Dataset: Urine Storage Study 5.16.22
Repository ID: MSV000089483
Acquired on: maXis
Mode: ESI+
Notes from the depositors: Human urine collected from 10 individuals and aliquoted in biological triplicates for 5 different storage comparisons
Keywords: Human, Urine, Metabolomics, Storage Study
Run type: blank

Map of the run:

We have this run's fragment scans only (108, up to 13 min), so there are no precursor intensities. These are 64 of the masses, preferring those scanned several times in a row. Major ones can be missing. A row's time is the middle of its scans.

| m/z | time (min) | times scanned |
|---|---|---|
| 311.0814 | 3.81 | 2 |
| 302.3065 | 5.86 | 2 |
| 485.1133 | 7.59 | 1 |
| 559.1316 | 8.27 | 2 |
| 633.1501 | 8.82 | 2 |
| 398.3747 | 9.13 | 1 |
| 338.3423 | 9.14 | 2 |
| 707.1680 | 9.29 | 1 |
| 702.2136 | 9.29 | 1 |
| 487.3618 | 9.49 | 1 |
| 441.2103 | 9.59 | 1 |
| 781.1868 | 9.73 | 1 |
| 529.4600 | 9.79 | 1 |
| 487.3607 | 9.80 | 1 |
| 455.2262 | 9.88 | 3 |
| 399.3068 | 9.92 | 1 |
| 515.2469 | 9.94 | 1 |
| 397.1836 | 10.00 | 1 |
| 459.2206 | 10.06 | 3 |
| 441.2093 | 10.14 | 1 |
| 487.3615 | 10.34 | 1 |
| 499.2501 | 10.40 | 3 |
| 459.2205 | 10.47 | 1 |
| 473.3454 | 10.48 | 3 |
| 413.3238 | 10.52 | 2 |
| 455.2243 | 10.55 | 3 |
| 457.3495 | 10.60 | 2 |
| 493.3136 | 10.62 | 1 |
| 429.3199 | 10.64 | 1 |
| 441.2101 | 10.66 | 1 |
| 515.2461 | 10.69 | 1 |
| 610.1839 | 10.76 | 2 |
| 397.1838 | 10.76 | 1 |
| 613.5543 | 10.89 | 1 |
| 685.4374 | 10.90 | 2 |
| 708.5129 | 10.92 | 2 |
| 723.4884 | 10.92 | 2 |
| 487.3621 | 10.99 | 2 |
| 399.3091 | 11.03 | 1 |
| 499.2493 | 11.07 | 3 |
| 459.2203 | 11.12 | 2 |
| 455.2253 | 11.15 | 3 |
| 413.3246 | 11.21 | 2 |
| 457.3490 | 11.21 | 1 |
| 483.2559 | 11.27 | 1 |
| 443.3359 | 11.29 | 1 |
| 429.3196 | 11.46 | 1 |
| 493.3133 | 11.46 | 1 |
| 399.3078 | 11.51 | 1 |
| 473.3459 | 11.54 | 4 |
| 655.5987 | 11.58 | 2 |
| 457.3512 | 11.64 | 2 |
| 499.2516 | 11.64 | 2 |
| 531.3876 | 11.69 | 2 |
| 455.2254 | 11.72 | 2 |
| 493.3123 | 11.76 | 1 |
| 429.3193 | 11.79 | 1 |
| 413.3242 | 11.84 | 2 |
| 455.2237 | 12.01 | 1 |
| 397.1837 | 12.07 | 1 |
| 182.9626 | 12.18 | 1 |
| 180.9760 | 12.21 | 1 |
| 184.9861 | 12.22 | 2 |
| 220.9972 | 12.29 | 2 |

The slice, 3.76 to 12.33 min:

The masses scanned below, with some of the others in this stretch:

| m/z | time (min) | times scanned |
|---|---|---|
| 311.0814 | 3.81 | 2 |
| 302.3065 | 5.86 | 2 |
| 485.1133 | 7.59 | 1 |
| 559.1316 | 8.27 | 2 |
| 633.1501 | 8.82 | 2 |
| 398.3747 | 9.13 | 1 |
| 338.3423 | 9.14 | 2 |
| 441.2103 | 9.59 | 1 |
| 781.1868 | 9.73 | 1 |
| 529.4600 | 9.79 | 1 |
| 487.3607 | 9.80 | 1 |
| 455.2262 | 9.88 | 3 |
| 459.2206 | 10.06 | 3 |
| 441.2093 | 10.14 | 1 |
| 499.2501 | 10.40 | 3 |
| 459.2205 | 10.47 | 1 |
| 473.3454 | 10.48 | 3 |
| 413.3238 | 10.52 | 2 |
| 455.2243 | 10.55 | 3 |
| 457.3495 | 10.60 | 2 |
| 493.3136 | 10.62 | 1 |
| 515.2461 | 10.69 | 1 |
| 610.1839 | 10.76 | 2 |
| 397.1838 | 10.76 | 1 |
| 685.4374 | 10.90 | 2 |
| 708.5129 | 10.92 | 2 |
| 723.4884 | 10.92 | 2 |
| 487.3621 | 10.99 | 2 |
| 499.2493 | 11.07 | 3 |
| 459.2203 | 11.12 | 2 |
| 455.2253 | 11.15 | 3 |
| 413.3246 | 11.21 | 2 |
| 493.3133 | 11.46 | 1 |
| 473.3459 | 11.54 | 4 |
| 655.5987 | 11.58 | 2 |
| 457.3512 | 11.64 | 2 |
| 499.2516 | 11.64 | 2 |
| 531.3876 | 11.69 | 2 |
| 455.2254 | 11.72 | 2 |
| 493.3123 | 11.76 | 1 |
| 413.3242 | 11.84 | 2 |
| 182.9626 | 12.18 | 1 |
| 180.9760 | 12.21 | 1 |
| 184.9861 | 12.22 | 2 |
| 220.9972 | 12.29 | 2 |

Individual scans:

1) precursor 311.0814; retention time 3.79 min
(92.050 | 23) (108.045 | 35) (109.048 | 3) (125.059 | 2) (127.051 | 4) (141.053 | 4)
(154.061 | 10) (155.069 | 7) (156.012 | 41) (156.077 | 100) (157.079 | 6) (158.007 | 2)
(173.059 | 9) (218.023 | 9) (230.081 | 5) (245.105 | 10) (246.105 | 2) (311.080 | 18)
Likely Sulfadimethoxine, COc1cc(NS(=O)(=O)c2ccc(N)cc2)nc(OC)n1 (C12H14N4O4S, [M+H]+). (p = 0.79).
Candidates for C12H14N4O4S [M+H]+, with the chance of each:
- Sulfadimethoxine, COc1cc(NS(=O)(=O)c2ccc(N)cc2)nc(OC)n1 79%
- sulphamoprine, COc1cc(OC)nc(NS(=O)(=O)c2ccc(N)cc2)n1 9%
- Sulfadoxine, COc1ncnc(NS(=O)(=O)c2ccc(N)cc2)c1OC 5%
- something else 7%
Peak assignments:
- 311.080 C12H15N4O4S+ (precursor)
- 218.023 C6H8N3O4S+ (piece *S(=O)(=O)Nc1cc(OC)nc(OC)n1)
- 156.077 C6H10N3O2+ (piece *Nc1cc(OC)nc(OC)n1)
- 156.012 C6H6NO2S+ (piece *S(=O)(=O)c1ccc(N)cc1)
- 155.069 C8H11O3+
- 154.061 C6H8N3O2+ (piece *Nc1cc(OC)nc(OC)n1)
- 127.051 C5H7N2O2+
- 108.045 C6H6NO+
- 92.050 C6H6N+ (piece *c1ccc(N)cc1)

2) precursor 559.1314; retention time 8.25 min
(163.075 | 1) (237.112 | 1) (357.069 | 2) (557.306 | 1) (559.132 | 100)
Likely siloxane background ion. This scan alone may not settle the call. (p = 0.93)

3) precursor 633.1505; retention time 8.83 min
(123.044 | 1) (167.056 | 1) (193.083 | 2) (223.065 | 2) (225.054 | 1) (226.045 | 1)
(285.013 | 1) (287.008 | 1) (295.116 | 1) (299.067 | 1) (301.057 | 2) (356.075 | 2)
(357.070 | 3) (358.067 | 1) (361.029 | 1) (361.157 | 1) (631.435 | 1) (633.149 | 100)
Likely siloxane background ion. This scan alone may not settle the call. (p = 0.93)

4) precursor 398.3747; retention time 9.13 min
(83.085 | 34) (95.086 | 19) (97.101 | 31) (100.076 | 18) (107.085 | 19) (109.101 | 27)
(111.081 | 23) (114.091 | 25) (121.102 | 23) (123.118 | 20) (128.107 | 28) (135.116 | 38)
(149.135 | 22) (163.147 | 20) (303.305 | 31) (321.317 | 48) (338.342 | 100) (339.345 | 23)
By mass alone: 135.116 C10H15+, 123.118 C9H15+, 121.102 C9H13+, 109.101 C8H13+, 107.085 C8H11+, 97.101 C7H13+, 95.086 C7H11+, 83.085 C6H11+. No confident formula. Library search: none.

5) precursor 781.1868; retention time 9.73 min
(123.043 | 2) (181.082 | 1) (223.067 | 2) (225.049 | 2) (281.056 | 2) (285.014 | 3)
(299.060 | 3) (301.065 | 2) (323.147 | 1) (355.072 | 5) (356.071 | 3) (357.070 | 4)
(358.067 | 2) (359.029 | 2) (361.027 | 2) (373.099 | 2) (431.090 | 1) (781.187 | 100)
Likely siloxane background ion. This scan alone may not settle the call. (p = 0.93)

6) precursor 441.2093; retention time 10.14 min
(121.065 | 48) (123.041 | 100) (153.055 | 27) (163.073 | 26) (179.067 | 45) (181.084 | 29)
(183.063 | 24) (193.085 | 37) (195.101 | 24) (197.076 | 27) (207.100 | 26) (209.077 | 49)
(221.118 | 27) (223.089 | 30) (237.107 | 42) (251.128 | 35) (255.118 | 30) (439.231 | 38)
By mass alone: 121.065 C8H9O+. No confident formula. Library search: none.

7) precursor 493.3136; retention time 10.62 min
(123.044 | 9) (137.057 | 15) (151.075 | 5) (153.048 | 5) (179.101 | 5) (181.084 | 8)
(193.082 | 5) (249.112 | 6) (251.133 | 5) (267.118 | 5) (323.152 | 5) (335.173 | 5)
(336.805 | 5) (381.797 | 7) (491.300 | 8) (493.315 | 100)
Best ion formula, uncertain: C26H46NaO7+. This scan alone may not settle the call. (p = 0.68).
Peak assignments:
- 493.315 C26H46NaO7+ (precursor)
- 249.112 C14H17O4+
- 193.082 C9H14NaO3+
- 151.075 C9H11O2+
- 137.057 C6H10NaO2+

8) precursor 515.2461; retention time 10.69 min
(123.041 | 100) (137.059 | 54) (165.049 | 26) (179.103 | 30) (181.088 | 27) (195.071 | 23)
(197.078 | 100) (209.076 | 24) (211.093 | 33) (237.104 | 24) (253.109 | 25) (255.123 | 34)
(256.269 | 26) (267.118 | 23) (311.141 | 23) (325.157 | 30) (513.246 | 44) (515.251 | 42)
Best ion formula, uncertain: C21H35N6O9+. The call may need more than this one scan. (p = 0.59).
Peak assignments:
- 325.157 C12H25N2O8+
- 311.141 C18H19N2O3+
- 195.071 C4H11N4O5+
- 165.049 C4H9N2O5+
- 137.059 C8H9O2+

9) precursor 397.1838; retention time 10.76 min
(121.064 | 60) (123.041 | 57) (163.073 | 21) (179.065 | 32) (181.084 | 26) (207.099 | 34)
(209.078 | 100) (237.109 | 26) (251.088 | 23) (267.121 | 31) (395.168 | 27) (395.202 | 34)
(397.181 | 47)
Best ion formula, uncertain: C18H30NaO8+. This scan alone may not settle the call. (p = 0.69).
Peak assignments:
- 397.181 C18H30NaO8+ (precursor)
- 251.088 C11H16NaO5+
- 163.073 C8H12NaO2+
- 121.064 C8H9O+

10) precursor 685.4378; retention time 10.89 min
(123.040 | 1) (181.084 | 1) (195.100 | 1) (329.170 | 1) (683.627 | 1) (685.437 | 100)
Best ion formula, uncertain: C42H63NaO4P+. Another ion of the same compound would help confirm this.

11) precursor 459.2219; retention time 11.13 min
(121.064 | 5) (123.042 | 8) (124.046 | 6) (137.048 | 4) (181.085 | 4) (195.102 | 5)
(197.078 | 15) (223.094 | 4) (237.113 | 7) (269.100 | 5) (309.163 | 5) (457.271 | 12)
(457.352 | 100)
Reads as magnesium adduct ion (MgC16H38N3O8Cl+). This scan alone may not settle the call. (p = 0.83)

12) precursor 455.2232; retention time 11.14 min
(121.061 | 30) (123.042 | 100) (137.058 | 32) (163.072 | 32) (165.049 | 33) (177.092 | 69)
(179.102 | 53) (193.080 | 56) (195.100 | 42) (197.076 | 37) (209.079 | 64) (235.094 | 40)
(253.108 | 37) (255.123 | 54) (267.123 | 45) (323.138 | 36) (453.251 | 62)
Best ion formula, uncertain: C23H31N6O2S+. This scan alone may not settle the call. (p = 0.67).
Peak assignments:
- 267.123 C15H15N4O+
- 255.123 C14H15N4O+
- 253.108 C14H13N4O+
- 193.080 C10H13N2S+
- 179.102 C7H11N6+
- 165.049 C8H9N2S+
- 163.072 C6H7N6+

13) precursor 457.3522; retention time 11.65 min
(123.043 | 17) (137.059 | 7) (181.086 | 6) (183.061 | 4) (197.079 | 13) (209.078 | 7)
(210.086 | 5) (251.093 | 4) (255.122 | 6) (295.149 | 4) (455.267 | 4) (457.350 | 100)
Best ion formula, uncertain: C26H49O6+. This scan alone may not settle the call. (p = 0.81).
Candidates for C26H48O6 [M+H]+, with the chance of each:
- 2-acetyl-2-hydroxy-3,3-bis(8-methylnonyl)butanedioic acid, CC(=O)C(O)(C(=O)O)C(CCCCCCCC(C)C)(CCCCCCCC(C)C)C(=O)O 10%
- 8-hexadecanoyloxy-6-hydroxy-7,7-dimethyl-5-oxooctanoic acid, CCCCCCCCCCCCCCCC(=O)OCC(C)(C)C(O)C(=O)CCCC(=O)O 3%
- something else 87%
Peak assignments:
- 457.350 C26H49O6+ (precursor)
- 137.059 C8H9O2+

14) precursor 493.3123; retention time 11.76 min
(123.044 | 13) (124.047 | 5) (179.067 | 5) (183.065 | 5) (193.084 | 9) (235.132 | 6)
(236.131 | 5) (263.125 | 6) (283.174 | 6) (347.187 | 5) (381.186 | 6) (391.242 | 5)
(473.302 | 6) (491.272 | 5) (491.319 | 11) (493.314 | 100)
Best ion formula, uncertain: C26H46NaO7+. This scan alone may not settle the call. (p = 0.69).
Peak assignments:
- 493.314 C26H46NaO7+ (precursor)
- 391.242 C21H36NaO5+
- 381.186 C18H30NaO7+
- 283.174 C12H27O7+
- 235.132 C14H19O3+
- 183.065 C9H11O4+
- 179.067 C8H12NaO3+

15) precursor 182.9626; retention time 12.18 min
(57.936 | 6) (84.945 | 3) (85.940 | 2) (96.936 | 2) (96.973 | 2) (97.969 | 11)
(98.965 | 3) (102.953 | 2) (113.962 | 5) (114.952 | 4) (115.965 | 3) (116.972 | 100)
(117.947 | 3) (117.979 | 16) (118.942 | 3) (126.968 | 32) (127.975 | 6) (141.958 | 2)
Likely inorganic or metal-containing ion. (p = 0.80)

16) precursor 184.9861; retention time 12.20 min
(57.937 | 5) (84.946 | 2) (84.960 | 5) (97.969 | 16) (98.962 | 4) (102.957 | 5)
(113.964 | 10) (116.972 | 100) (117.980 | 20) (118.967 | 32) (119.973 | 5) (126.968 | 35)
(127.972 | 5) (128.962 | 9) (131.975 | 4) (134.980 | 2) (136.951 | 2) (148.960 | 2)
Likely inorganic or metal-containing ion. (p = 0.80)

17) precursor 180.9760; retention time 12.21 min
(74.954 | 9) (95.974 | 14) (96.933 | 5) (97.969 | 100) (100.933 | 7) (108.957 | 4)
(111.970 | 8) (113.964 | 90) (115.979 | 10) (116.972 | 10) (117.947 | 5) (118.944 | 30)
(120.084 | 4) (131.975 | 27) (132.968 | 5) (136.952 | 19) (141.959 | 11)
Likely inorganic or metal-containing ion. (p = 0.80)

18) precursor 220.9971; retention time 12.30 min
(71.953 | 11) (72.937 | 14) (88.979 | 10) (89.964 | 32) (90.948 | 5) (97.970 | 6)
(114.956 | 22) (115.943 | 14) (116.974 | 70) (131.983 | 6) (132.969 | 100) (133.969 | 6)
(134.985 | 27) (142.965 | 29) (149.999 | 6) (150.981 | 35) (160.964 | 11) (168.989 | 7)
Likely inorganic or metal-containing ion. (p = 0.80)

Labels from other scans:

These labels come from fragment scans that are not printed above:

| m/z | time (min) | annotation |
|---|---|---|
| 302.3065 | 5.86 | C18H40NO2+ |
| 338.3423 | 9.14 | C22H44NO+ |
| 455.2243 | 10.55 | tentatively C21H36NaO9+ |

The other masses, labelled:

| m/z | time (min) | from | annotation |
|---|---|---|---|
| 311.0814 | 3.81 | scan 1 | likely Sulfadimethoxine, C12H14N4O4S [M+H]+, often an added standard |
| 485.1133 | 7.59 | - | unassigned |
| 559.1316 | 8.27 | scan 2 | probably a siloxane background ion |
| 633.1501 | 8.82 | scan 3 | probably a siloxane background ion |
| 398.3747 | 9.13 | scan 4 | unassigned |
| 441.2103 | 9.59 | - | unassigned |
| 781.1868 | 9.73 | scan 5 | probably a siloxane background ion |
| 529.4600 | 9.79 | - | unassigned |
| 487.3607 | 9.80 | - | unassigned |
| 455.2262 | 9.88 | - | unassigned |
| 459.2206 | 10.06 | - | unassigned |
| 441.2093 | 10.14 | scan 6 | unassigned |
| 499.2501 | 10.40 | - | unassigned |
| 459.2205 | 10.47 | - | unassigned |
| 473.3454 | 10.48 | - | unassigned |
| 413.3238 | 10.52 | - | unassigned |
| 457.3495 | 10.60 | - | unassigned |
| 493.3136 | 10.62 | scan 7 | tentatively C26H46NaO7+ |
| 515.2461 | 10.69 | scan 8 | tentatively C21H35N6O9+ |
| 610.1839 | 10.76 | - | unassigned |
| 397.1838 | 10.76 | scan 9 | tentatively C18H30NaO8+ |
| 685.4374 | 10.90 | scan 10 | tentatively C42H63NaO4P+ |
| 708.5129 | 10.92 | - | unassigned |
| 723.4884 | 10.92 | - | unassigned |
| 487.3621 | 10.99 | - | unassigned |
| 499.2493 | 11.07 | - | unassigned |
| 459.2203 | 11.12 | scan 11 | probably a magnesium adduct ion |
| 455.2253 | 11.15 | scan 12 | tentatively C23H31N6O2S+ |
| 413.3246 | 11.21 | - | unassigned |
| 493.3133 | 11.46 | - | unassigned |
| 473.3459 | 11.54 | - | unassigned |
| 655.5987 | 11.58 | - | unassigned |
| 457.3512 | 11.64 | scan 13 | tentatively C26H49O6+ |
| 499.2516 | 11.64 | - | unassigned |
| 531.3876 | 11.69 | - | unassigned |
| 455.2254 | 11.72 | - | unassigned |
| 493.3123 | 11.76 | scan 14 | tentatively C26H46NaO7+ |
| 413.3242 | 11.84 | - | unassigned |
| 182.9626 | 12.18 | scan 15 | probably an inorganic or metal-containing ion |
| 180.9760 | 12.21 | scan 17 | probably an inorganic or metal-containing ion |
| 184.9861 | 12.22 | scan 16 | probably an inorganic or metal-containing ion |
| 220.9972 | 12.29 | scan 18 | probably an inorganic or metal-containing ion |